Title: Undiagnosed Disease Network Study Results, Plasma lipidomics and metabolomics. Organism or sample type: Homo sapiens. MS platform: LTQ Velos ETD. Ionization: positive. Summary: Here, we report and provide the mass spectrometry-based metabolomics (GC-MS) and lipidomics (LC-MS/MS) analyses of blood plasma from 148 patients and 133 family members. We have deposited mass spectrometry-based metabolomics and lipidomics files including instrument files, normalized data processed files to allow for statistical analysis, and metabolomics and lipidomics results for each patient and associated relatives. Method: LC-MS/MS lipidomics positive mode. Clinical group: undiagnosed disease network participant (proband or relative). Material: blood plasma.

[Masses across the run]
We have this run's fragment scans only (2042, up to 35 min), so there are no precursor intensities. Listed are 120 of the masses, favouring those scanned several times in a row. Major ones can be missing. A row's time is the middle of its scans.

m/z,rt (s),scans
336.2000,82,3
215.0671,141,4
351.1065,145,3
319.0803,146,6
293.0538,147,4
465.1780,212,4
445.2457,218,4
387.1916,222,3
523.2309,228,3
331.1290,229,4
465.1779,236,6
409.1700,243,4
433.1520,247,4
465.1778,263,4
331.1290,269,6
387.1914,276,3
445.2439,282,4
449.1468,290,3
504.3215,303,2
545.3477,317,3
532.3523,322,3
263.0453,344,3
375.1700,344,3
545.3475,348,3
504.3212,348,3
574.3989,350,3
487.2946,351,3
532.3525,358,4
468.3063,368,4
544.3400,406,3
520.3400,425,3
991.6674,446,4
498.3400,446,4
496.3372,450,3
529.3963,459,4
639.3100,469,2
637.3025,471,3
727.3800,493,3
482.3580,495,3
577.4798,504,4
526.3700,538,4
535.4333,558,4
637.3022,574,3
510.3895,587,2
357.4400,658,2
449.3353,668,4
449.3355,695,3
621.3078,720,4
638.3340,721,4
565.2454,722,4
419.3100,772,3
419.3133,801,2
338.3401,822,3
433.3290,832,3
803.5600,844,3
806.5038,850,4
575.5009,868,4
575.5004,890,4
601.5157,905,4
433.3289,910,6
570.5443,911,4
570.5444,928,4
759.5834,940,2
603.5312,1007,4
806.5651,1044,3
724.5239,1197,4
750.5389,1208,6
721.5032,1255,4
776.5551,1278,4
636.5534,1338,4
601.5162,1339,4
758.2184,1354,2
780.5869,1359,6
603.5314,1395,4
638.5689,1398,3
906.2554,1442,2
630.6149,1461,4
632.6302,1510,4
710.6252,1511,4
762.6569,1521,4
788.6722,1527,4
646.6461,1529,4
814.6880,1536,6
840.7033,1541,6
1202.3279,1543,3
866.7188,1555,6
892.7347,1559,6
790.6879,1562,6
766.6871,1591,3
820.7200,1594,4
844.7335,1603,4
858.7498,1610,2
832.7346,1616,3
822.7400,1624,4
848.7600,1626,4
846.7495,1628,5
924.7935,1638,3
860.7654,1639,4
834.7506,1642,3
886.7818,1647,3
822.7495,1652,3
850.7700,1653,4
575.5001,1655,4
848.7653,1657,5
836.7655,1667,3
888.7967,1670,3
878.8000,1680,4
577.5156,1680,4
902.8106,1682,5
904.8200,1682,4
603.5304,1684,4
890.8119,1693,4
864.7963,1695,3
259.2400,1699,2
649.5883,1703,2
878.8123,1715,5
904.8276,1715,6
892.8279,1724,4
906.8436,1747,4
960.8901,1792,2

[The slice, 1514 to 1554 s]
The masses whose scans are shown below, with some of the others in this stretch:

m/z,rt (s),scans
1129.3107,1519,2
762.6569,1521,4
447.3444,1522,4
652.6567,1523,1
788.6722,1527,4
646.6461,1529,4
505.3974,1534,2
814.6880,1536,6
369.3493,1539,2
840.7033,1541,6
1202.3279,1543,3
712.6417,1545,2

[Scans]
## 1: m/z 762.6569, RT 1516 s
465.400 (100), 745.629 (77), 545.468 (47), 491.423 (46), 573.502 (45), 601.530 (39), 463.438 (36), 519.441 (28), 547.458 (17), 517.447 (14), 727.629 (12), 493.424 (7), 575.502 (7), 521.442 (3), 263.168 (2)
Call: Ion formula C47H88NO6+; adduct and structure open. This scan alone may not settle the call.

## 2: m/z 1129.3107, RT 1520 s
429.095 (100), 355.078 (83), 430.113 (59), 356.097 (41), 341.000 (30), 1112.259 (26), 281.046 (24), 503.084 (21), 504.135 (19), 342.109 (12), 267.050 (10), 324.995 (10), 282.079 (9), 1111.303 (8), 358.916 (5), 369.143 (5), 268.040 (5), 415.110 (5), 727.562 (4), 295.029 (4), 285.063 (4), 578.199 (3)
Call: Reads as siloxane background ion. This scan alone may not settle the call.

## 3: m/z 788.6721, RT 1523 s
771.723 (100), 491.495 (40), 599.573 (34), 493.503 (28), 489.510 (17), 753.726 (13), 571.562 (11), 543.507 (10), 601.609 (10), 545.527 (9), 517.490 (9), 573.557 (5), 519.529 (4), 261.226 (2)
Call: Tentative composition C49H90NO6+. This scan alone may not settle the call.

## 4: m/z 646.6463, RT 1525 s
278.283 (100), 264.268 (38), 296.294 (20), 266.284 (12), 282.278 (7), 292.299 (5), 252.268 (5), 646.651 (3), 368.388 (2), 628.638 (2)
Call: ceramide; Cer 43:1;O2; C43H85NO3; [M+H-H2O]+.
Fragment ions:
  646.651 C43H84NO2+ (precursor)
  296.294 C19H38NO+
  292.299 C20H38N+
  282.278 C18H36NO+
  278.283 C19H36N+
  266.284 C18H36N+
  264.268 C18H34N+
  252.268 C17H34N+

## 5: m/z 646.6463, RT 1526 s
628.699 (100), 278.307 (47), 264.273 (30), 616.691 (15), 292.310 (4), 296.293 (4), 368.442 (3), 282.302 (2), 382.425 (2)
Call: Ion formula C43H84NO2+; adduct and structure open. This scan alone may not settle the call. Some main peaks are unassigned, so the spectrum may be mixed.

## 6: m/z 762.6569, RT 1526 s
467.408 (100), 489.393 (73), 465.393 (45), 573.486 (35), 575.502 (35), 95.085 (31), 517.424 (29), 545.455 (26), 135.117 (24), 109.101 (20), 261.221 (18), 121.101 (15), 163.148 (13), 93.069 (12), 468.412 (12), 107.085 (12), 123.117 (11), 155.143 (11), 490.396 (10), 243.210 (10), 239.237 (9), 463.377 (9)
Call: Lipid: TG 44:3 (C47H84O6, [M+NH4]+).
Fragment ions:
  575.502 C37H67O4+ loss of C10H21NO2
  573.486 C37H65O4+ loss of C10H23NO2
  545.455 C35H61O4+
  517.424 C33H57O4+
  489.393 C31H53O4+
  467.408 C29H55O4+
  465.393 C29H53O4+
  463.377 C29H51O4+
  261.221 C18H29O+
  243.210 C18H27+
  239.237 C16H31O+
  163.148 C12H19+
  155.143 C10H19O+
  135.117 C10H15+
  123.117 C9H15+
  121.101 C9H13+
  109.101 C8H13+
  107.085 C8H11+
  95.085 C7H11+
  93.069 C7H9+

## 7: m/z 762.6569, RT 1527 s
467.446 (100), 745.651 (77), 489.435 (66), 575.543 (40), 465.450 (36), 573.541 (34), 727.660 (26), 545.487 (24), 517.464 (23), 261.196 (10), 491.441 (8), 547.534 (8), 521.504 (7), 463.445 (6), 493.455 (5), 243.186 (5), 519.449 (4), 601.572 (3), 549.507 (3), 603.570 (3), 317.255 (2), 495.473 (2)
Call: Tentative composition C47H88NO6+.

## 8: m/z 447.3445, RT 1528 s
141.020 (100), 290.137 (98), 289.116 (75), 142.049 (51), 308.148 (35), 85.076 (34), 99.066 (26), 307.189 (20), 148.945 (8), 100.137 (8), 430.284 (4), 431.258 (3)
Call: Tentative composition C28H47O4+. This scan alone may not settle the call. Some main peaks are unassigned, so the spectrum may be mixed.

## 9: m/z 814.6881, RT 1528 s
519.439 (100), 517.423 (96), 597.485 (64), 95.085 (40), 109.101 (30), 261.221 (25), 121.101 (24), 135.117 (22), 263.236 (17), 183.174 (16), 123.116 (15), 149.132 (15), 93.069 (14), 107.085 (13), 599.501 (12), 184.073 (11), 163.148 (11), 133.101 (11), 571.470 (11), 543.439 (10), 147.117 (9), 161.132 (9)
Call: Lipid: TG 48:5 (C51H88O6, [M+NH4]+).
Fragment ions:
  599.501 C39H67O4+
  597.485 C39H65O4+
  571.470 C37H63O4+
  543.439 C35H59O4+
  519.439 C33H59O4+
  517.423 C33H57O4+
  263.236 C18H31O+
  261.221 C18H29O+
  183.174 C12H23O+
  163.148 C12H19+
  161.132 C12H17+
  149.132 C11H17+
  147.117 C11H15+
  135.117 C10H15+
  133.101 C10H13+
  123.116 C9H15+
  121.101 C9H13+
  109.101 C8H13+
  107.085 C8H11+
  95.085 C7H11+
  93.069 C7H9+

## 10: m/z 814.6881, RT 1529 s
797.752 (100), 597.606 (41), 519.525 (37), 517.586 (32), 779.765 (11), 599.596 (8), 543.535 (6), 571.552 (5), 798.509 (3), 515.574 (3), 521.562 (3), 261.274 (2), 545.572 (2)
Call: Tentative composition C51H92NO6+. Some main peaks are unassigned, so the spectrum may be mixed.

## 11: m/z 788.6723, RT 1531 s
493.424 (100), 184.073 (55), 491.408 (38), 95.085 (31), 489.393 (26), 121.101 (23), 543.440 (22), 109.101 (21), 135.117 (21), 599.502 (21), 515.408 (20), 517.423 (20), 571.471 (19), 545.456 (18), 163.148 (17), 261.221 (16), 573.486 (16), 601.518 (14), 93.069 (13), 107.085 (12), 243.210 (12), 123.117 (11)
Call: Lipid: TG 46:4 (C49H86O6, [M+NH4]+). Sum composition; the individual chains are not resolved.
Fragment ions:
  601.518 C39H69O4+ loss of C10H21NO2
  599.502 C39H67O4+ loss of C10H23NO2
  573.486 C37H65O4+
  571.471 C37H63O4+
  545.456 C35H61O4+
  543.440 C35H59O4+
  517.423 C33H57O4+
  515.408 C33H55O4+
  493.424 C31H57O4+
  491.408 C31H55O4+
  489.393 C31H53O4+
  261.221 C18H29O+
  243.210 C18H27+
  163.148 C12H19+
  135.117 C10H15+
  123.117 C9H15+
  121.101 C9H13+
  109.101 C8H13+
  107.085 C8H11+
  95.085 C7H11+
  93.069 C7H9+

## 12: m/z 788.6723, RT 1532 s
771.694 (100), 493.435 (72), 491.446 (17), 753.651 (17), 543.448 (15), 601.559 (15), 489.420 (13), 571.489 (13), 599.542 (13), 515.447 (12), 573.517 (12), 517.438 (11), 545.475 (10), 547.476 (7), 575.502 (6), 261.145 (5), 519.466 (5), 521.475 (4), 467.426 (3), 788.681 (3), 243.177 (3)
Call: Tentative composition C49H90NO6+.

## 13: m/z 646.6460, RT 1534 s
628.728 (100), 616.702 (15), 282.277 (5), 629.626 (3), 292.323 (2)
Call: Ion formula C43H84NO2+; adduct and structure open. This scan alone may not settle the call. Some main peaks are unassigned, so the spectrum may be mixed.

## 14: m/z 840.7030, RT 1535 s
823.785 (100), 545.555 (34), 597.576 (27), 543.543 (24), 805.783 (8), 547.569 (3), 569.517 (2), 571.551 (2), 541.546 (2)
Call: Tentative composition C53H94NO6+. Some main peaks are unassigned, so the spectrum may be mixed.

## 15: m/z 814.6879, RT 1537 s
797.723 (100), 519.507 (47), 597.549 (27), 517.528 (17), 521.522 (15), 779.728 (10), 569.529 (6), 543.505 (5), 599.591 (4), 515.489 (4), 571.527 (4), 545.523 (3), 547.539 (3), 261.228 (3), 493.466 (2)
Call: Ion formula C51H92NO6+; adduct and structure open. This scan alone may not settle the call. Some main peaks are unassigned, so the spectrum may be mixed.

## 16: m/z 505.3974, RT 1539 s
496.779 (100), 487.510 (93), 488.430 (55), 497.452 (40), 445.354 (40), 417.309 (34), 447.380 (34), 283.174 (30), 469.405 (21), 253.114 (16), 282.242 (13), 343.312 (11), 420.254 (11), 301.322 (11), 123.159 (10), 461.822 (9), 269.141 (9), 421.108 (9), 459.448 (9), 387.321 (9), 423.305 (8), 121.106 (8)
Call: Tentative composition C30H53N2O4+. This scan alone may not settle the call.

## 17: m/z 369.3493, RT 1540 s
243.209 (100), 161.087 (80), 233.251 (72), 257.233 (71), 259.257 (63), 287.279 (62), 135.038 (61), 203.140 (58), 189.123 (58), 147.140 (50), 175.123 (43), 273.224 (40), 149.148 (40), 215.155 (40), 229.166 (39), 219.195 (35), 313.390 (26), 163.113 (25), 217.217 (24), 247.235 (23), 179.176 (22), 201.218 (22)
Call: Tentative composition C27H45+. Some main peaks are unassigned, so the spectrum may be mixed.

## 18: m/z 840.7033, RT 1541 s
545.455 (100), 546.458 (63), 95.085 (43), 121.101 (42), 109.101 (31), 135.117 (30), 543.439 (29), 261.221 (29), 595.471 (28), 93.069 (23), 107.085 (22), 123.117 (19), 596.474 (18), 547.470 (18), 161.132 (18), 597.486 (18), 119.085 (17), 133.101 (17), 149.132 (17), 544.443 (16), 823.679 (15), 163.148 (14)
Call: Level 3: TG 50:6 | C53H90O6 | [M+NH4]+. Only the total of carbons and double bonds is known.
Fragment ions:
  823.679 C53H91O6+ loss of NH3
  597.486 C39H65O4+
  595.471 C39H63O4+
  547.470 C35H63O4+
  545.455 C35H61O4+
  543.439 C35H59O4+
  261.221 C18H29O+
  163.148 C12H19+
  161.132 C12H17+
  149.132 C11H17+
  135.117 C10H15+
  133.101 C10H13+
  123.117 C9H15+
  121.101 C9H13+
  119.085 C9H11+
  109.101 C8H13+
  107.085 C8H11+
  95.085 C7H11+
  93.069 C7H9+

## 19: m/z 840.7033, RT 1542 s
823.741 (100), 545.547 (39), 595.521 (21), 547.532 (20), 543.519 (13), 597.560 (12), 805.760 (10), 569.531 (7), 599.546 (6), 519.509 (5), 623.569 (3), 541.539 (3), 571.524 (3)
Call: Tentative composition C53H94NO6+.

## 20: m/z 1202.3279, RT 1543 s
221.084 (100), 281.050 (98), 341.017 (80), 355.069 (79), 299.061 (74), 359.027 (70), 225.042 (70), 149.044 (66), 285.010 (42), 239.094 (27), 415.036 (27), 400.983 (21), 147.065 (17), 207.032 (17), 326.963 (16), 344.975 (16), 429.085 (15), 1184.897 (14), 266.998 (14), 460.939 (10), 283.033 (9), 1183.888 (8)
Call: By mass alone: 149.044 C5H9O5+, 147.065 C6H11O4+.

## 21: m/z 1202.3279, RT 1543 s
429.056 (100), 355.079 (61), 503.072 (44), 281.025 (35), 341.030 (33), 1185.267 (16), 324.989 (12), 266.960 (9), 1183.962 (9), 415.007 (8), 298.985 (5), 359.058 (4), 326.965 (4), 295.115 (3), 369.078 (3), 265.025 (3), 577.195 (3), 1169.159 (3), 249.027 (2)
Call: Reads as siloxane background ion. This scan alone may not settle the call.

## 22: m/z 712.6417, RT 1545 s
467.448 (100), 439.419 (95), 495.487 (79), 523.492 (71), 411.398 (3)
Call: Ion formula C43H86NO6+; adduct and structure open. This scan alone may not settle the call.

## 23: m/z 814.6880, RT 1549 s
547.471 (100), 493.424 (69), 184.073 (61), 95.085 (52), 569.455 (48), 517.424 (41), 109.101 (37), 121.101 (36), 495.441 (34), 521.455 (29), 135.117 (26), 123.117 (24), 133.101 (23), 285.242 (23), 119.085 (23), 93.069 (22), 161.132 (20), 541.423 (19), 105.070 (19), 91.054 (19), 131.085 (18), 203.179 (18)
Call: Level 3: TG 48:5 | C51H88O6 | [M+NH4]+.
Fragment ions:
  569.455 C37H61O4+
  547.471 C35H63O4+
  541.423 C35H57O4+
  521.455 C33H61O4+
  517.424 C33H57O4+
  495.441 C31H59O4+
  493.424 C31H57O4+
  285.242 C17H33O3+
  203.179 C15H23+
  161.132 C12H17+
  135.117 C10H15+
  133.101 C10H13+
  131.085 C10H11+
  123.117 C9H15+
  121.101 C9H13+
  119.085 C9H11+
  109.101 C8H13+
  105.070 C8H9+
  95.085 C7H11+
  93.069 C7H9+
  91.054 C7H7+

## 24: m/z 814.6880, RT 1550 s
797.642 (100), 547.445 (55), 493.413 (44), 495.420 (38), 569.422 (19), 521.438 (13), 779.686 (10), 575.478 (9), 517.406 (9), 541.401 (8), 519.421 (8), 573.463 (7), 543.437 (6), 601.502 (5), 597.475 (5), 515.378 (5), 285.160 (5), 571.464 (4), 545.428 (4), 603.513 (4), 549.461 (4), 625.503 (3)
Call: Tentative composition C51H92NO6+. Some main peaks are unassigned, so the spectrum may be mixed.

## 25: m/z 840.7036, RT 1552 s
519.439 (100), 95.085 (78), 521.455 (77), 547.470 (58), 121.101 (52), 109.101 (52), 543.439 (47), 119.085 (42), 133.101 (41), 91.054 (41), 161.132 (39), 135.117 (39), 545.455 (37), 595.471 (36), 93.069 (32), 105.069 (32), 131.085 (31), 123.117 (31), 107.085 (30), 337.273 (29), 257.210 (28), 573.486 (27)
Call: [M+NH4]+ of TG 50:6, C53H90O6 (rule-based lipid annotation).
Fragment ions:
  595.471 C39H63O4+
  573.486 C37H65O4+
  547.470 C35H63O4+
  545.455 C35H61O4+
  543.439 C35H59O4+
  521.455 C33H61O4+
  519.439 C33H59O4+
  337.273 C21H37O3+
  257.210 C15H29O3+
  161.132 C12H17+
  135.117 C10H15+
  133.101 C10H13+
  131.085 C10H11+
  123.117 C9H15+
  121.101 C9H13+
  119.085 C9H11+
  109.101 C8H13+
  107.085 C8H11+
  105.069 C8H9+
  95.085 C7H11+
  93.069 C7H9+
  91.054 C7H7+

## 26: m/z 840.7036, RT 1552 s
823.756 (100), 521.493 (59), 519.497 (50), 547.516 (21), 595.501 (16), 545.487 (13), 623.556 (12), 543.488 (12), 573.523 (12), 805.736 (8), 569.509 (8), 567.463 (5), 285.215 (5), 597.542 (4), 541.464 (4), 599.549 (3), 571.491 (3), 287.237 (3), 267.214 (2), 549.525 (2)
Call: Tentative composition C53H94NO6+.

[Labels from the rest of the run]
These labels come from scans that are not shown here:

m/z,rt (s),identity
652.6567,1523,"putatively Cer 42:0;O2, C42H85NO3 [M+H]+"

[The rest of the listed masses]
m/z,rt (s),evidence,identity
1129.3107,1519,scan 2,probably a siloxane background ion
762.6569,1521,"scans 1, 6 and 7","TG 44:3, C47H84O6 [M+NH4]+"
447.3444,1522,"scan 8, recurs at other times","tentatively C28H47O4+ (the spectrum may be mixed) (perhaps background, or a peak's tail)"
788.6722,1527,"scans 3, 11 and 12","TG 46:4, C49H86O6 [M+NH4]+"
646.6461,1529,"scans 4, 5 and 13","Cer 43:1;O2, C43H85NO3 [M+H-H2O]+"
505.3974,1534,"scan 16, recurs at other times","tentatively C30H53N2O4+ (perhaps background, or a peak's tail)"
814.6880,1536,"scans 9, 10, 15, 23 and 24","TG 48:5, C51H88O6 [M+NH4]+"
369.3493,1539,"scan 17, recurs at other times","tentatively C27H45+ (the spectrum may be mixed) (perhaps background, or a peak's tail)"
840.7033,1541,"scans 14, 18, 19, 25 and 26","TG 50:6, C53H90O6 [M+NH4]+"
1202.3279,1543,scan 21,probably a siloxane background ion
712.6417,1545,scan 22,probably C43H86NO6+